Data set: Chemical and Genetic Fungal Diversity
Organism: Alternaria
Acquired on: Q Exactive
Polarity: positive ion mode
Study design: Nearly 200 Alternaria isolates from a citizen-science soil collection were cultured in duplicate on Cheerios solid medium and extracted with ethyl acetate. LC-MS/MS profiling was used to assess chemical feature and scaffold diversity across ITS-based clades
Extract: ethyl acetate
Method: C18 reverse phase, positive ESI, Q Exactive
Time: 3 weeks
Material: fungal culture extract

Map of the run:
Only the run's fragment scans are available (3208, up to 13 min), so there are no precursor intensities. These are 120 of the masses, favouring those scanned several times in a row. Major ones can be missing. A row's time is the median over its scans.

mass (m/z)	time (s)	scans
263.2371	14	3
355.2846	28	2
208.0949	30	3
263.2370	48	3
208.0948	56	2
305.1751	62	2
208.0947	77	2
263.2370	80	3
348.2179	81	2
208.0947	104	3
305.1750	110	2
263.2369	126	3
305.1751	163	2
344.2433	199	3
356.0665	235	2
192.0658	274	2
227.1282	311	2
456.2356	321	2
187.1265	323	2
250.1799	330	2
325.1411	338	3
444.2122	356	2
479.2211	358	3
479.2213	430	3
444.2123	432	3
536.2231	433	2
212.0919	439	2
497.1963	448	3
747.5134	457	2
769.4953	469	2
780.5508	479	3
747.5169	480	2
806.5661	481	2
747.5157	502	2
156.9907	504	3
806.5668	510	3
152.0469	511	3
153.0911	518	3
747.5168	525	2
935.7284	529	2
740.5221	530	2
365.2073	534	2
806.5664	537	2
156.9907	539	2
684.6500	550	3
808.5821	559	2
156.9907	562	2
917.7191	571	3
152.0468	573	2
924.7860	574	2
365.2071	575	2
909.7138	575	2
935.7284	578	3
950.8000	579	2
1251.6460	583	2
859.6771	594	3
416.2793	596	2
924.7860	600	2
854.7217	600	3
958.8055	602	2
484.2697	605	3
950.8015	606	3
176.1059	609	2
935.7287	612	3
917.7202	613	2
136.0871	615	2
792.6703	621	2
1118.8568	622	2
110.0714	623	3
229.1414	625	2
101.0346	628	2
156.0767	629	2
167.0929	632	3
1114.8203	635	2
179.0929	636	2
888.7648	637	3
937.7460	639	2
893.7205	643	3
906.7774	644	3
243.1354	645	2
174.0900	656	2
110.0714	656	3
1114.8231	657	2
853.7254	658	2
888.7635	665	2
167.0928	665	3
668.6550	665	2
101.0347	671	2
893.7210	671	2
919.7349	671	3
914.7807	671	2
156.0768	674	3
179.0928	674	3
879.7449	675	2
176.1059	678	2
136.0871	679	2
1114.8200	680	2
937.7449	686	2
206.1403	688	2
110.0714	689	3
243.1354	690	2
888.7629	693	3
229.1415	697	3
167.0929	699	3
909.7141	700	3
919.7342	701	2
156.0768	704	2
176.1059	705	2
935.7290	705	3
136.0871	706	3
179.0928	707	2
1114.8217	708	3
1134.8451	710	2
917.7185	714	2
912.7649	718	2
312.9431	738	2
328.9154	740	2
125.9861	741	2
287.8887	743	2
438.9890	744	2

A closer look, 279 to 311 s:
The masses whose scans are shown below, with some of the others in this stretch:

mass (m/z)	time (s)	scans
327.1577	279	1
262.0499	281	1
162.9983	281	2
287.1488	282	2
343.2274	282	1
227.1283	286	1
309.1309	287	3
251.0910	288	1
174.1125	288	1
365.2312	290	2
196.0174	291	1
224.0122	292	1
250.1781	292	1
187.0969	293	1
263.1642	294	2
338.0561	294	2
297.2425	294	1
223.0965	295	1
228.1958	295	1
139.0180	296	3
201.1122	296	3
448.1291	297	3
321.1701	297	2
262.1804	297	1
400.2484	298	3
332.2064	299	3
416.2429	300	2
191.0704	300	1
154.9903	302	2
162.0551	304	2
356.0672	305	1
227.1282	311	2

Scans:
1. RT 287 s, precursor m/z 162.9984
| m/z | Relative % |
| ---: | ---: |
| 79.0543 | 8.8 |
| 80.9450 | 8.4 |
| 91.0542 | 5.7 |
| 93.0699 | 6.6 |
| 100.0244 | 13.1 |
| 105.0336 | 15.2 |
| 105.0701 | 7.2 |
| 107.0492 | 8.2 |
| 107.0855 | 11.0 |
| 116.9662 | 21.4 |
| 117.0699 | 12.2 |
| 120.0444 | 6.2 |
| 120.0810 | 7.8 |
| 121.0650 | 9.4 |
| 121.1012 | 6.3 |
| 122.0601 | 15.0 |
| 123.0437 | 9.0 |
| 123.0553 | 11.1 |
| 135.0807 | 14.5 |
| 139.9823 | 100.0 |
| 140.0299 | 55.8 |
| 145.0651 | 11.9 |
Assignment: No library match. Formula: undetermined.

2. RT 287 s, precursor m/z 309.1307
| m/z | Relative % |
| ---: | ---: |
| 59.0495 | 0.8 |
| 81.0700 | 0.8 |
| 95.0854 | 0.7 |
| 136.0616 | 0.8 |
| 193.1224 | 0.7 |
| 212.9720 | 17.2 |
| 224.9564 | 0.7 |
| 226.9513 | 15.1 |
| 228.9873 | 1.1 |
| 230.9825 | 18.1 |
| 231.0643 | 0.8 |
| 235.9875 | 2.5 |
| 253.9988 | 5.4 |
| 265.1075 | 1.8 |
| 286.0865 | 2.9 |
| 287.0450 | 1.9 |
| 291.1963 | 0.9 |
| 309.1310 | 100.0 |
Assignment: Best ion formula, uncertain: C14H22NaO6+. This scan alone may not settle the call.

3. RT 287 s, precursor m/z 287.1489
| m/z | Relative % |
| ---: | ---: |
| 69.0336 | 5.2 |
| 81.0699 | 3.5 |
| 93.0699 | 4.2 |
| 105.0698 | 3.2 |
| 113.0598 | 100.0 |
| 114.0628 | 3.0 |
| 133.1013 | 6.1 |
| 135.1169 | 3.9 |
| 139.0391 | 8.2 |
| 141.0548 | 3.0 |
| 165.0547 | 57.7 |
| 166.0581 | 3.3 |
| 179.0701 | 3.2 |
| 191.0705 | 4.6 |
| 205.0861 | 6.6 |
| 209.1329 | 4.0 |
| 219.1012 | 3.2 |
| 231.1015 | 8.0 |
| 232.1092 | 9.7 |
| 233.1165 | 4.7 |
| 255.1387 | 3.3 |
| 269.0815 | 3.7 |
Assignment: Tentatively C=C(C)C(=O)OCCOCCOCCOC(=O)C(=C)C (C14H22O6, [M+H]+).
Fragment ions:
69.0336 = C4H5O+
93.0699 = C7H9+ (loss of C7H14O6)
113.0598 = C6H9O2+ (loss of C8H14O4)
133.1013 = C10H13+ (loss of C4H10O6)
139.0391 = C7H7O3+ (loss of C7H16O3)
191.0705 = C11H11O3+
205.0861 = C12H13O3+
233.1165 = C14H17O3+ (loss of 3 H2O)
Chance of each structure for C14H22O6 [M+H]+:
C=C(C)C(=O)OCCOCCOCCOC(=O)C(=C)C: 0.66
other: 0.34

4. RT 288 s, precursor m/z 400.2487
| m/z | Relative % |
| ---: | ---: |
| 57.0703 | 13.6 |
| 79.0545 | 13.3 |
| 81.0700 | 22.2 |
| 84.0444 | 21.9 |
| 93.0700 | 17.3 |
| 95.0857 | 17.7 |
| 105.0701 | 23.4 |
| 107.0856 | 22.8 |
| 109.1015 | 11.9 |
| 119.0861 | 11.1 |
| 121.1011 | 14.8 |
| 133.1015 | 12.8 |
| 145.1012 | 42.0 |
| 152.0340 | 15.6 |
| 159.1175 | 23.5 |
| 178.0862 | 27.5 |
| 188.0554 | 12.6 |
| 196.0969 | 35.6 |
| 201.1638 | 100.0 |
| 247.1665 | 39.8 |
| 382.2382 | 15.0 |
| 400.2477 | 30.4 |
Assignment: [M+H]+ of C24H33NO4, probably Altersetin, CC=CC=CC1C=CC2CC(C)CCC2C1(C)C(O)=C1C(=O)NC(C(C)O)C1=O. Likely class: Pyrrolines.
Fragment ions:
57.0703 = C4H9+
79.0545 = C6H7+
81.0700 = C6H9+
84.0444 = C4H6NO+
93.0700 = C7H9+
95.0857 = C7H11+
105.0701 = C8H9+
107.0856 = C8H11+
109.1015 = C8H13+
119.0861 = C9H11+
121.1011 = C9H13+
133.1015 = C10H13+
145.1012 = C11H13+
152.0340 = C7H6NO3+
159.1175 = C12H15+
178.0862 = C10H12NO2+
196.0969 = C10H14NO3+
201.1638 = C15H21+ (loss of C9H13NO4)
382.2382 = C24H32NO3+ (loss of H2O)
400.2477 = C24H34NO4+ (precursor)
Chance of each structure for C24H33NO4 [M+H]+:
Altersetin, CC=CC=CC1C=CC2CC(C)CCC2C1(C)C(O)=C1C(=O)NC(C(C)O)C1=O: 0.79
CC=CC=CC1C=CC2CC(C)CCC2C1(C)C(O)=C1C(=O)C(CO)N(C)C1=O: 0.10
other: 0.11

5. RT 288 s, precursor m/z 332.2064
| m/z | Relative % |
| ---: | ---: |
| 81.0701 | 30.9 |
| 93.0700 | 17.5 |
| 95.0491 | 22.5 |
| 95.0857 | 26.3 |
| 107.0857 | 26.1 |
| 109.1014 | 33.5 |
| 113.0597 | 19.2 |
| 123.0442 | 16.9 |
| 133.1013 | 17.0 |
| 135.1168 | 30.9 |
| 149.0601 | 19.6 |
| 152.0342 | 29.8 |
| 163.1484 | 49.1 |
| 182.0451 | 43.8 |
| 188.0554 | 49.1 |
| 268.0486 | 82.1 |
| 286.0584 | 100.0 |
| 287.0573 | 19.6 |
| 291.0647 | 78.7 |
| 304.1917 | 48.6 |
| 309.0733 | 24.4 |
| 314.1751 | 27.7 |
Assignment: Best ion formula, uncertain: C16H30NO6+. This scan alone may not settle the call.
Fragment ions:
81.0701 = C6H9+
93.0700 = C7H9+
95.0491 = C6H7O+
95.0857 = C7H11+
107.0857 = C8H11+
109.1014 = C8H13+
113.0597 = C6H9O2+
123.0442 = C7H7O2+
133.1013 = C10H13+
135.1168 = C10H15+ (loss of C6H15NO6)
149.0601 = C9H9O2+
152.0342 = C7H6NO3+
163.1484 = C12H19+ (loss of C4H11NO6)
182.0451 = C8H8NO4+
188.0554 = C7H10NO5+ (loss of C9H20O)

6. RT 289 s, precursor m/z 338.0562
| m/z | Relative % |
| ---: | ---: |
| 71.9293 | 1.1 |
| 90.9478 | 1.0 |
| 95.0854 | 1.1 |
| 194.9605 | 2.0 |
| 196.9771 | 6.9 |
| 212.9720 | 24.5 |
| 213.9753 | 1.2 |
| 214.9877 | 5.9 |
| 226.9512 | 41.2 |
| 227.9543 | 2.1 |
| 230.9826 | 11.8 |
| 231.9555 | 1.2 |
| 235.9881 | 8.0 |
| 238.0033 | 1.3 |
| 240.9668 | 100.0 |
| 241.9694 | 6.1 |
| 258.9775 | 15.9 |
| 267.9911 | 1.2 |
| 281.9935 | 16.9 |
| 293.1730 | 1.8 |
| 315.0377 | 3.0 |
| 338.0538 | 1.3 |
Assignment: Likely inorganic or metal-containing ion.

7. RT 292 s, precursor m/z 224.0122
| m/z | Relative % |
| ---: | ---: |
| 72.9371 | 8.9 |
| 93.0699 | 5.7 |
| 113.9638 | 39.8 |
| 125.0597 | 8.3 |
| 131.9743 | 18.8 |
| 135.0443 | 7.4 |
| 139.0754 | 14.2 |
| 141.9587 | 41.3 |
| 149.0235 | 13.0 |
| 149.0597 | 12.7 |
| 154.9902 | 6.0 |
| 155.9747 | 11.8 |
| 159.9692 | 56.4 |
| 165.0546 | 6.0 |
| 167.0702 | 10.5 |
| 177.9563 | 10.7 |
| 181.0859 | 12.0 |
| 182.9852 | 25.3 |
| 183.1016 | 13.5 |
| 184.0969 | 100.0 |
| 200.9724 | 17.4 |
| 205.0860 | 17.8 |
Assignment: Reads as iron adduct ion (FeC7H10N3O2+).

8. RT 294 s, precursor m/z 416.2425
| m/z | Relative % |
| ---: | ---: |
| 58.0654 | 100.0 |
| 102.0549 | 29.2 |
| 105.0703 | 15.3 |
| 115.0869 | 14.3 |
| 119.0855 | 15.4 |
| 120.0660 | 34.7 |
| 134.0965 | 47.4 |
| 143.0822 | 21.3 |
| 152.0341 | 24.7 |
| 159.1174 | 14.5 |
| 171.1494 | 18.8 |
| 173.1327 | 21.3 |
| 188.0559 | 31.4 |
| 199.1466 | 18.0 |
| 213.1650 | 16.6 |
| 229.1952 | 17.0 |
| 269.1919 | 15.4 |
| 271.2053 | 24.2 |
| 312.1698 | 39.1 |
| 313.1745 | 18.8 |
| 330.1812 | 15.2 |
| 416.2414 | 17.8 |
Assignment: Best ion formula, uncertain: C24H34NO5+. This scan alone may not settle the call.
Fragment ions:
58.0654 = C3H8N+
102.0549 = C4H8NO2+
105.0703 = C8H9+
119.0855 = C9H11+
120.0660 = C4H10NO3+
134.0965 = C9H12N+
152.0341 = C7H6NO3+
159.1174 = C12H15+
173.1327 = C13H17+
188.0559 = C7H10NO5+
229.1952 = C17H25+ (loss of C7H9NO5)
271.2053 = C19H27O+ (loss of C5H7NO4)
416.2414 = C24H34NO5+ (precursor)

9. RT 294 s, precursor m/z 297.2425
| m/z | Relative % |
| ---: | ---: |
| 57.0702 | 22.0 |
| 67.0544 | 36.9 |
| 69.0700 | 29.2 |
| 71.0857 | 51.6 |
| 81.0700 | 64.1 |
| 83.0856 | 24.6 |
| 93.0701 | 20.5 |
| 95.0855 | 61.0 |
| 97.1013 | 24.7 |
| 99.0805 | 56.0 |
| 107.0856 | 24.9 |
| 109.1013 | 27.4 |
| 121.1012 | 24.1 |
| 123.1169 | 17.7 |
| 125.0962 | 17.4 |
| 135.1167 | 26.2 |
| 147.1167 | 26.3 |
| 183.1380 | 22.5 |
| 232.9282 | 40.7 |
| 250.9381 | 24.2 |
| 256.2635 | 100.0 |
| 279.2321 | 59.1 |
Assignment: Composition C18H33O3+; not identified further.
Fragment ions:
57.0702 = C4H9+
67.0544 = C5H7+
69.0700 = C5H9+
71.0857 = C5H11+
81.0700 = C6H9+
83.0856 = C6H11+
93.0701 = C7H9+
95.0855 = C7H11+
97.1013 = C7H13+
99.0805 = C6H11O+ (loss of C12H22O2)
107.0856 = C8H11+ (loss of C10H22O3)
109.1013 = C8H13+ (loss of C10H20O3)
121.1012 = C9H13+ (loss of C9H20O3)
123.1169 = C9H15+ (loss of C9H18O3)
125.0962 = C8H13O+ (loss of C10H20O2)
135.1167 = C10H15+ (loss of C8H18O3)
147.1167 = C11H15+
183.1380 = C11H19O2+ (loss of C7H14O)
279.2321 = C18H31O2+ (loss of H2O)

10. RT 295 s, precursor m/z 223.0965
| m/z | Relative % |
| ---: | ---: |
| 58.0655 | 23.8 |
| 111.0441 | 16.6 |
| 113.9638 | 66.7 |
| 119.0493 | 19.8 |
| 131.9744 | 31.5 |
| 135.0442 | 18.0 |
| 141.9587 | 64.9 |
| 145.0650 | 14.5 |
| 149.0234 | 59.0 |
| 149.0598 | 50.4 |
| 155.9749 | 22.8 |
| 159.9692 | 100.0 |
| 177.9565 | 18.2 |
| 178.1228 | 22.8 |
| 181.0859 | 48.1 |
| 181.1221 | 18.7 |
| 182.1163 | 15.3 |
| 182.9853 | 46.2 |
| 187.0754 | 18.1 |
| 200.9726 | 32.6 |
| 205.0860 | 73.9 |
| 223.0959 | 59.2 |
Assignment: Likely formula C12H14O4 ([M+H]+, ion C12H15O4+). Some main peaks are unassigned, so the spectrum may be mixed.

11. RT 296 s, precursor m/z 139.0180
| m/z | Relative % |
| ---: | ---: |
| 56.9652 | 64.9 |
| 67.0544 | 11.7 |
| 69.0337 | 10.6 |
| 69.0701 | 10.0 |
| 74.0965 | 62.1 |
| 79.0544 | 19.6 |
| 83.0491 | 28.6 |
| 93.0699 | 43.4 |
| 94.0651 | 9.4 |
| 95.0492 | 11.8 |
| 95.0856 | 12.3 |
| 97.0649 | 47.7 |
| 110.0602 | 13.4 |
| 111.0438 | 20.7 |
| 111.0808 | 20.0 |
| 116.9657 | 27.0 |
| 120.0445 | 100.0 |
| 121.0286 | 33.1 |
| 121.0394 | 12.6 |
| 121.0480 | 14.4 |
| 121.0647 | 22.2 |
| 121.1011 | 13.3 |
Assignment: Reads as calcium adduct ion (CaC4H7N2O+). This scan alone may not settle the call.

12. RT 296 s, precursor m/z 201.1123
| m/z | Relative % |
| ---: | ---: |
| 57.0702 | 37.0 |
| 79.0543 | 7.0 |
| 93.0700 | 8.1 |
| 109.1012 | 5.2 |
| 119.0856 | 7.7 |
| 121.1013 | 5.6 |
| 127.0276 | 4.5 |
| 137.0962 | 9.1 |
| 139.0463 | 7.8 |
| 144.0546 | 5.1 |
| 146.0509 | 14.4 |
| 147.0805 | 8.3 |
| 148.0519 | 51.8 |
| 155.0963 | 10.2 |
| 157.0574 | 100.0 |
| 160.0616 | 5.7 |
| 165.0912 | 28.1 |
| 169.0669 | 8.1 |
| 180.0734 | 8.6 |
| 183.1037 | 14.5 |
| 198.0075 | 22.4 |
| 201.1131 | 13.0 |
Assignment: Likely formula C10H16O4 ([M+H]+, ion C10H17O4+).

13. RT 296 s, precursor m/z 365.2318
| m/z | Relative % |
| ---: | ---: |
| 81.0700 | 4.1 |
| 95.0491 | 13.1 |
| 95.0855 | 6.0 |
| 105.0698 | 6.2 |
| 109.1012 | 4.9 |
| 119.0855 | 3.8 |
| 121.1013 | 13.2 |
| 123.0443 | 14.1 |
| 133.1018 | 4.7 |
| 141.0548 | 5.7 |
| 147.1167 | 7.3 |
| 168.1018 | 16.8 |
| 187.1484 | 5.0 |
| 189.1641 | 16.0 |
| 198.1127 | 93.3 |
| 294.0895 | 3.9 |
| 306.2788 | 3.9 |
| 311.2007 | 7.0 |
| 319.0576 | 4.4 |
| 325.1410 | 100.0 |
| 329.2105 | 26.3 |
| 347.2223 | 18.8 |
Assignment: Likely formula C21H32O5 ([M+H]+, ion C21H33O5+). Some main peaks are unassigned, so the spectrum may be mixed.

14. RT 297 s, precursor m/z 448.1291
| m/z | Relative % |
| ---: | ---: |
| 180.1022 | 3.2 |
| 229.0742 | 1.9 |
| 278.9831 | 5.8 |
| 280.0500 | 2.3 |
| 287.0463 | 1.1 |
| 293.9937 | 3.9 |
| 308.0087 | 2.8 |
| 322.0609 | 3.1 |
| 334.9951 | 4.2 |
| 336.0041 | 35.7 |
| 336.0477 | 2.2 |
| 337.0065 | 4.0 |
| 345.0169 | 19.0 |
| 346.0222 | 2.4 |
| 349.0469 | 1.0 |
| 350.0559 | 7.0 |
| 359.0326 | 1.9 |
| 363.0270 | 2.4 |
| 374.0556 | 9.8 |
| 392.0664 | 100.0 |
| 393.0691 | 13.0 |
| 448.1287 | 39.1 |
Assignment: Likely metal adduct ion.

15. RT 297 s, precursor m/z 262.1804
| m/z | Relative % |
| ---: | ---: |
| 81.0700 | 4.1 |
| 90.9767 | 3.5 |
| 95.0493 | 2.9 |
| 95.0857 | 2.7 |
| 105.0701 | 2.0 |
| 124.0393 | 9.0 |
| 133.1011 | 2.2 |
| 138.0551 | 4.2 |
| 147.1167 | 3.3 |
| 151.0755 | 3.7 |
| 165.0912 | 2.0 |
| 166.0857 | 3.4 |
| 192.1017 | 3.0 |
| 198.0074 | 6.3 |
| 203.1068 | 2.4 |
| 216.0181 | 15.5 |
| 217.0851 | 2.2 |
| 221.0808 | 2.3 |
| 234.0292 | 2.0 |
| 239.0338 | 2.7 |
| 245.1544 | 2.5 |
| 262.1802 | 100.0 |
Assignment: Likely formula C16H23NO2 ([M+H]+, ion C16H24NO2+). This scan alone may not settle the call.
Fragment ions:
81.0700 = C6H9+ (loss of C10H15NO2)
95.0493 = C6H7O+ (loss of C10H17NO)
95.0857 = C7H11+ (loss of C9H13NO2)
105.0701 = C8H9+ (loss of C8H15NO2)
124.0393 = C6H6NO2+ (loss of C10H18)
133.1011 = C10H13+ (loss of C6H11NO2)
138.0551 = C7H8NO2+ (loss of C9H16)
147.1167 = C11H15+ (loss of C5H9NO2)
151.0755 = C9H11O2+ (loss of C7H13N)
165.0912 = C10H13O2+ (loss of C6H11N)
166.0857 = C9H12NO2+ (loss of C7H12)
192.1017 = C11H14NO2+ (loss of C5H10)
203.1068 = C13H15O2+ (loss of C3H9N)
245.1544 = C16H21O2+ (loss of NH3)
262.1802 = C16H24NO2+ (precursor)

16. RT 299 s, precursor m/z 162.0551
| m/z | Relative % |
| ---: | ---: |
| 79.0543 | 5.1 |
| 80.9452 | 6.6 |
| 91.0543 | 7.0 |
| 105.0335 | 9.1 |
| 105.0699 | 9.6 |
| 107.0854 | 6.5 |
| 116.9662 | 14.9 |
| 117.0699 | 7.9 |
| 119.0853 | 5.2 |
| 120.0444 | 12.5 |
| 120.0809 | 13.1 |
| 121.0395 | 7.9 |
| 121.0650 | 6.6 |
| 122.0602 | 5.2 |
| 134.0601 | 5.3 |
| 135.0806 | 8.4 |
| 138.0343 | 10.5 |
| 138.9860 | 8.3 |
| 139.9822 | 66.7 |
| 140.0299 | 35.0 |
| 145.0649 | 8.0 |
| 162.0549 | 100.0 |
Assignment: Best ion formula, uncertain: C9H8NO2+.

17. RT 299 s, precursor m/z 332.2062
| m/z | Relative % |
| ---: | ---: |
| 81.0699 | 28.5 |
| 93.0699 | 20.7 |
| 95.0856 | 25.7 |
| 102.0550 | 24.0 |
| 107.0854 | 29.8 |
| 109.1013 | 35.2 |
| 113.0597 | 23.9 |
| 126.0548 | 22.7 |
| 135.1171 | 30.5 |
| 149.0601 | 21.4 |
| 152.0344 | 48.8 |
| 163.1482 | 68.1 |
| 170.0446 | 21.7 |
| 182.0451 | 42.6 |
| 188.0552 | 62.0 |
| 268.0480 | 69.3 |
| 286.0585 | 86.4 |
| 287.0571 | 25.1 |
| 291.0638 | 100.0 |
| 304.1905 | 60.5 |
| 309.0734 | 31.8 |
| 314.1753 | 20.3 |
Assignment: Best ion formula, uncertain: C16H30NO6+. This scan alone may not settle the call.
Fragment ions:
81.0699 = C6H9+
93.0699 = C7H9+
95.0856 = C7H11+
107.0854 = C8H11+
109.1013 = C8H13+
113.0597 = C6H9O2+
135.1171 = C10H15+ (loss of C6H15NO6)
149.0601 = C9H9O2+
152.0344 = C7H6NO3+
163.1482 = C12H19+ (loss of C4H11NO6)
170.0446 = C7H8NO4+
182.0451 = C8H8NO4+
188.0552 = C7H10NO5+ (loss of C9H20O)

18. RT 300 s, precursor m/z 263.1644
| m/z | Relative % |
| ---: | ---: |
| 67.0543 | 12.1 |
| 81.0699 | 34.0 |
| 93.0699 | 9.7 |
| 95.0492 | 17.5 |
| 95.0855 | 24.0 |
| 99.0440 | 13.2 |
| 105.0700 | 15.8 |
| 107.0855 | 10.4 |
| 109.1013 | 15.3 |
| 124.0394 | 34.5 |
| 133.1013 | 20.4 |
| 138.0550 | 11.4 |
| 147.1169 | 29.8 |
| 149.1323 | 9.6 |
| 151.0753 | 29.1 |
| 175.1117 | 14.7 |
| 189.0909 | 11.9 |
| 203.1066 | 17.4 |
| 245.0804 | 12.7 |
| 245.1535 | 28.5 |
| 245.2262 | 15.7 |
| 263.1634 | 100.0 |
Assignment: Composition C16H23O3+; not identified further.
Fragment ions:
67.0543 = C5H7+ (loss of C11H16O3)
81.0699 = C6H9+ (loss of C10H14O3)
93.0699 = C7H9+ (loss of C9H14O3)
95.0492 = C6H7O+ (loss of C10H16O2)
95.0855 = C7H11+ (loss of C9H12O3)
99.0440 = C5H7O2+ (loss of C11H16O)
105.0700 = C8H9+ (loss of C8H14O3)
107.0855 = C8H11+ (loss of C8H12O3)
109.1013 = C8H13+ (loss of C8H10O3)
133.1013 = C10H13+ (loss of C6H10O3)
147.1169 = C11H15+ (loss of C5H8O3)
149.1323 = C11H17+ (loss of C5H6O3)
151.0753 = C9H11O2+ (loss of C7H12O)
175.1117 = C12H15O+ (loss of C4H8O2)
189.0909 = C12H13O2+ (loss of C4H10O)
203.1066 = C13H15O2+ (loss of C3H8O)
245.1535 = C16H21O2+ (loss of H2O)
263.1634 = C16H23O3+ (precursor)
Chance of each structure for C16H24O4 [M+H-H2O]+:
CC1CCCC=CC2CC(O)CC2C(O)C=CC(=O)O1: 0.28
other: 0.72

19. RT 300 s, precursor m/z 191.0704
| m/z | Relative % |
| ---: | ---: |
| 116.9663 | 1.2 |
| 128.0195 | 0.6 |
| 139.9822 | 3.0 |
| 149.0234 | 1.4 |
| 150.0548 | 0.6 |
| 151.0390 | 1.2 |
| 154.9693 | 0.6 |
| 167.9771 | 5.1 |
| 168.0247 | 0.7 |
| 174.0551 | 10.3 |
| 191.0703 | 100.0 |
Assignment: Composition C11H11O3+; not identified further. This scan alone may not settle the call.

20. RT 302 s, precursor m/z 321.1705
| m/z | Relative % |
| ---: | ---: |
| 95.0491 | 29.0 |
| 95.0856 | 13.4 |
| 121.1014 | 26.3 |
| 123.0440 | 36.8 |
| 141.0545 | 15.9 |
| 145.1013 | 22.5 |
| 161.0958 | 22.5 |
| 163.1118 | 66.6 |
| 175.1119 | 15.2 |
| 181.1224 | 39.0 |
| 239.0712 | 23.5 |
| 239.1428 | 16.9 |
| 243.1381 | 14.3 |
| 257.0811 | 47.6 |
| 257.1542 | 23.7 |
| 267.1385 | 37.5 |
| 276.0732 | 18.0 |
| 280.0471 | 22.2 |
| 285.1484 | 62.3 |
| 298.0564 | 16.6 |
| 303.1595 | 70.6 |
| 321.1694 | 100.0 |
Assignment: Likely formula C18H24O5 ([M+H]+, ion C18H25O5+).
Fragment ions:
95.0491 = C6H7O+
95.0856 = C7H11+
121.1014 = C9H13+
123.0440 = C7H7O2+ (loss of C11H18O3)
141.0545 = C7H9O3+ (loss of C11H16O2)
145.1013 = C11H13+ (loss of C7H12O5)
161.0958 = C11H13O+ (loss of C7H12O4)
163.1118 = C11H15O+ (loss of C7H10O4)
175.1119 = C12H15O+ (loss of C6H10O4)
181.1224 = C11H17O2+ (loss of C7H8O3)
239.1428 = C17H19O+
243.1381 = C16H19O2+ (loss of C2H6O3)
257.1542 = C17H21O2+ (loss of CH2O2 + H2O)
267.1385 = C18H19O2+ (loss of 3 H2O)
285.1484 = C18H21O3+ (loss of 2 H2O)
303.1595 = C18H23O4+ (loss of H2O)
321.1694 = C18H25O5+ (precursor)

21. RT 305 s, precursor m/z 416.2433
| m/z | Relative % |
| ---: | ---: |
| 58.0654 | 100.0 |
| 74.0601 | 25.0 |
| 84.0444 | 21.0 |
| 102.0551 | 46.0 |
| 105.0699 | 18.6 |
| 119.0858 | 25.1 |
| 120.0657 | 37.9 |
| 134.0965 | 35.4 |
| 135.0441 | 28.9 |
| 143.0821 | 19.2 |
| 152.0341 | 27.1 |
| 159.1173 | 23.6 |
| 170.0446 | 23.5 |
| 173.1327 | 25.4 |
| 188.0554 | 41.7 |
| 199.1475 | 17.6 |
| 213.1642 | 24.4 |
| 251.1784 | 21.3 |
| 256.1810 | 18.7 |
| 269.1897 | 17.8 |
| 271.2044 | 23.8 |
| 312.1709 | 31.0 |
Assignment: Likely formula C24H33NO5 ([M+H]+, ion C24H34NO5+). This scan alone may not settle the call.
Fragment ions:
58.0654 = C3H8N+
74.0601 = C3H8NO+
84.0444 = C4H6NO+
102.0551 = C4H8NO2+
105.0699 = C8H9+
119.0858 = C9H11+
120.0657 = C4H10NO3+
134.0965 = C9H12N+
135.0441 = C8H7O2+
152.0341 = C7H6NO3+
159.1173 = C12H15+
170.0446 = C7H8NO4+
173.1327 = C13H17+
188.0554 = C7H10NO5+
199.1475 = C15H19+
213.1642 = C16H21+
269.1897 = C19H25O+ (loss of C5H9NO4)

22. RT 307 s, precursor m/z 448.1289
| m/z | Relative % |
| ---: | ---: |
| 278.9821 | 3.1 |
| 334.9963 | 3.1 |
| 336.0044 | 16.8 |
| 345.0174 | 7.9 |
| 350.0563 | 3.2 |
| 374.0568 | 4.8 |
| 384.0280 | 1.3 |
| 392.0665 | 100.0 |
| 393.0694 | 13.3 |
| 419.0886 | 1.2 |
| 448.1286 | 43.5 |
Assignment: Likely metal adduct ion.

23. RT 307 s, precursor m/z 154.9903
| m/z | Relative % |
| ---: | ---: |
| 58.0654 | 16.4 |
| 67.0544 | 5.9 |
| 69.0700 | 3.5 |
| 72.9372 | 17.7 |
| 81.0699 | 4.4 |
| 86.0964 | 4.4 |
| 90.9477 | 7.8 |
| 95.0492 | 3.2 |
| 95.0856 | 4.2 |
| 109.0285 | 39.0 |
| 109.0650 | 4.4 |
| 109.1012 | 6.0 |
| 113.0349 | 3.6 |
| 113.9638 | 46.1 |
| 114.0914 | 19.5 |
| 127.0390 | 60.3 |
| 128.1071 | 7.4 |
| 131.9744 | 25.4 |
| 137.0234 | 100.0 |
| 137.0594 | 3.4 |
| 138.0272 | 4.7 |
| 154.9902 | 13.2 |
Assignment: Reads as iron adduct ion (FeC4H7N2O+). This scan alone may not settle the call.

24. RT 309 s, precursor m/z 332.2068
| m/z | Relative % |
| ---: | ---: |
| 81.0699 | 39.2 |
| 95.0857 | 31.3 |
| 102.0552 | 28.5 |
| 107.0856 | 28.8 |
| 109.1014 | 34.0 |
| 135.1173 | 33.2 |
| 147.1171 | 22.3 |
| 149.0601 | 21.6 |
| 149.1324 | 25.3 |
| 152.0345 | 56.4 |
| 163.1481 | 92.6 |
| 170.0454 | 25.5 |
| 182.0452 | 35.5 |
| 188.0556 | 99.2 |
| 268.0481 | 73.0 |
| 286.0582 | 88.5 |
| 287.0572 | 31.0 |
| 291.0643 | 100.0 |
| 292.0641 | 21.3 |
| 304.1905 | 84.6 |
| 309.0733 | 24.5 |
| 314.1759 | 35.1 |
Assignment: Best ion formula, uncertain: C16H30NO6+. This scan alone may not settle the call.
Fragment ions:
81.0699 = C6H9+
95.0857 = C7H11+
107.0856 = C8H11+
109.1014 = C8H13+
135.1173 = C10H15+ (loss of C6H15NO6)
147.1171 = C11H15+
149.0601 = C9H9O2+
149.1324 = C11H17+ (loss of C5H13NO6)
152.0345 = C7H6NO3+
163.1481 = C12H19+ (loss of C4H11NO6)
170.0454 = C7H8NO4+
182.0452 = C8H8NO4+
188.0556 = C7H10NO5+ (loss of C9H20O)

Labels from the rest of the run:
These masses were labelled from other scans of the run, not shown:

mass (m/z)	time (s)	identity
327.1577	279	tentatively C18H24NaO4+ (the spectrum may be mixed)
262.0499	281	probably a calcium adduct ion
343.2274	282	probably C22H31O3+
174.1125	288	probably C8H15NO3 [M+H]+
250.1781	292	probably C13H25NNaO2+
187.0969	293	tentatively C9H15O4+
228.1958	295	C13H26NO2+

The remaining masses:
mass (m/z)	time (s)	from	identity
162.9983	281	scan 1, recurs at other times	unassigned (perhaps background, or a peak's tail)
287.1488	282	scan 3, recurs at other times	tentatively C=C(C)C(=O)OCCOCCOCCOC(=O)C(=C)C, C14H22O6 [M+H]+, usually a lab contaminant (perhaps background, or a peak's tail)
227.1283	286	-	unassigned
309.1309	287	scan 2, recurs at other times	tentatively C14H22NaO6+ (perhaps background, or a peak's tail)
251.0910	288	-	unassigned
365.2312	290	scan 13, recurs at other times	probably C21H32O5 [M+H]+ (the spectrum may be mixed) (perhaps background, or a peak's tail)
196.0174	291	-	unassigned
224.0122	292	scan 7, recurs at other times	probably an iron adduct ion (perhaps background, or a peak's tail)
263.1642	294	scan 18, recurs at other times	C16H23O3+ (perhaps background, or a peak's tail)
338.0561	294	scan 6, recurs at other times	probably an inorganic or metal-containing ion (perhaps background, or a peak's tail)
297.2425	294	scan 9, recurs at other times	C18H33O3+ (perhaps background, or a peak's tail)
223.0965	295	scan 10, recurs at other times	probably C12H14O4 [M+H]+ (the spectrum may be mixed) (perhaps background, or a peak's tail)
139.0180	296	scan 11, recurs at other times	probably a calcium adduct ion (perhaps background, or a peak's tail)
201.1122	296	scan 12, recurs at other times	probably C10H16O4 [M+H]+ (perhaps background, or a peak's tail)
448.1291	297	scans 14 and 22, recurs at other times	probably a metal adduct ion (perhaps background, or a peak's tail)
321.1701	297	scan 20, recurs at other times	probably C18H24O5 [M+H]+ (perhaps background, or a peak's tail)
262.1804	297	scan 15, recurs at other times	probably C16H23NO2 [M+H]+ (perhaps background, or a peak's tail)
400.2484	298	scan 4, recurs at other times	likely Altersetin, C24H33NO4 [M+H]+ (perhaps background, or a peak's tail)
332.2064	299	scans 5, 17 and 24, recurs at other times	tentatively C16H30NO6+ (perhaps background, or a peak's tail)
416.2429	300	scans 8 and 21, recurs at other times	probably C24H33NO5 [M+H]+ (perhaps background, or a peak's tail)
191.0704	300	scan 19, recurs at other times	probably C11H11O3+ (perhaps background, or a peak's tail)
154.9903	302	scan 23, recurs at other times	probably an iron adduct ion (perhaps background, or a peak's tail)
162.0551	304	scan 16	tentatively C9H8NO2+
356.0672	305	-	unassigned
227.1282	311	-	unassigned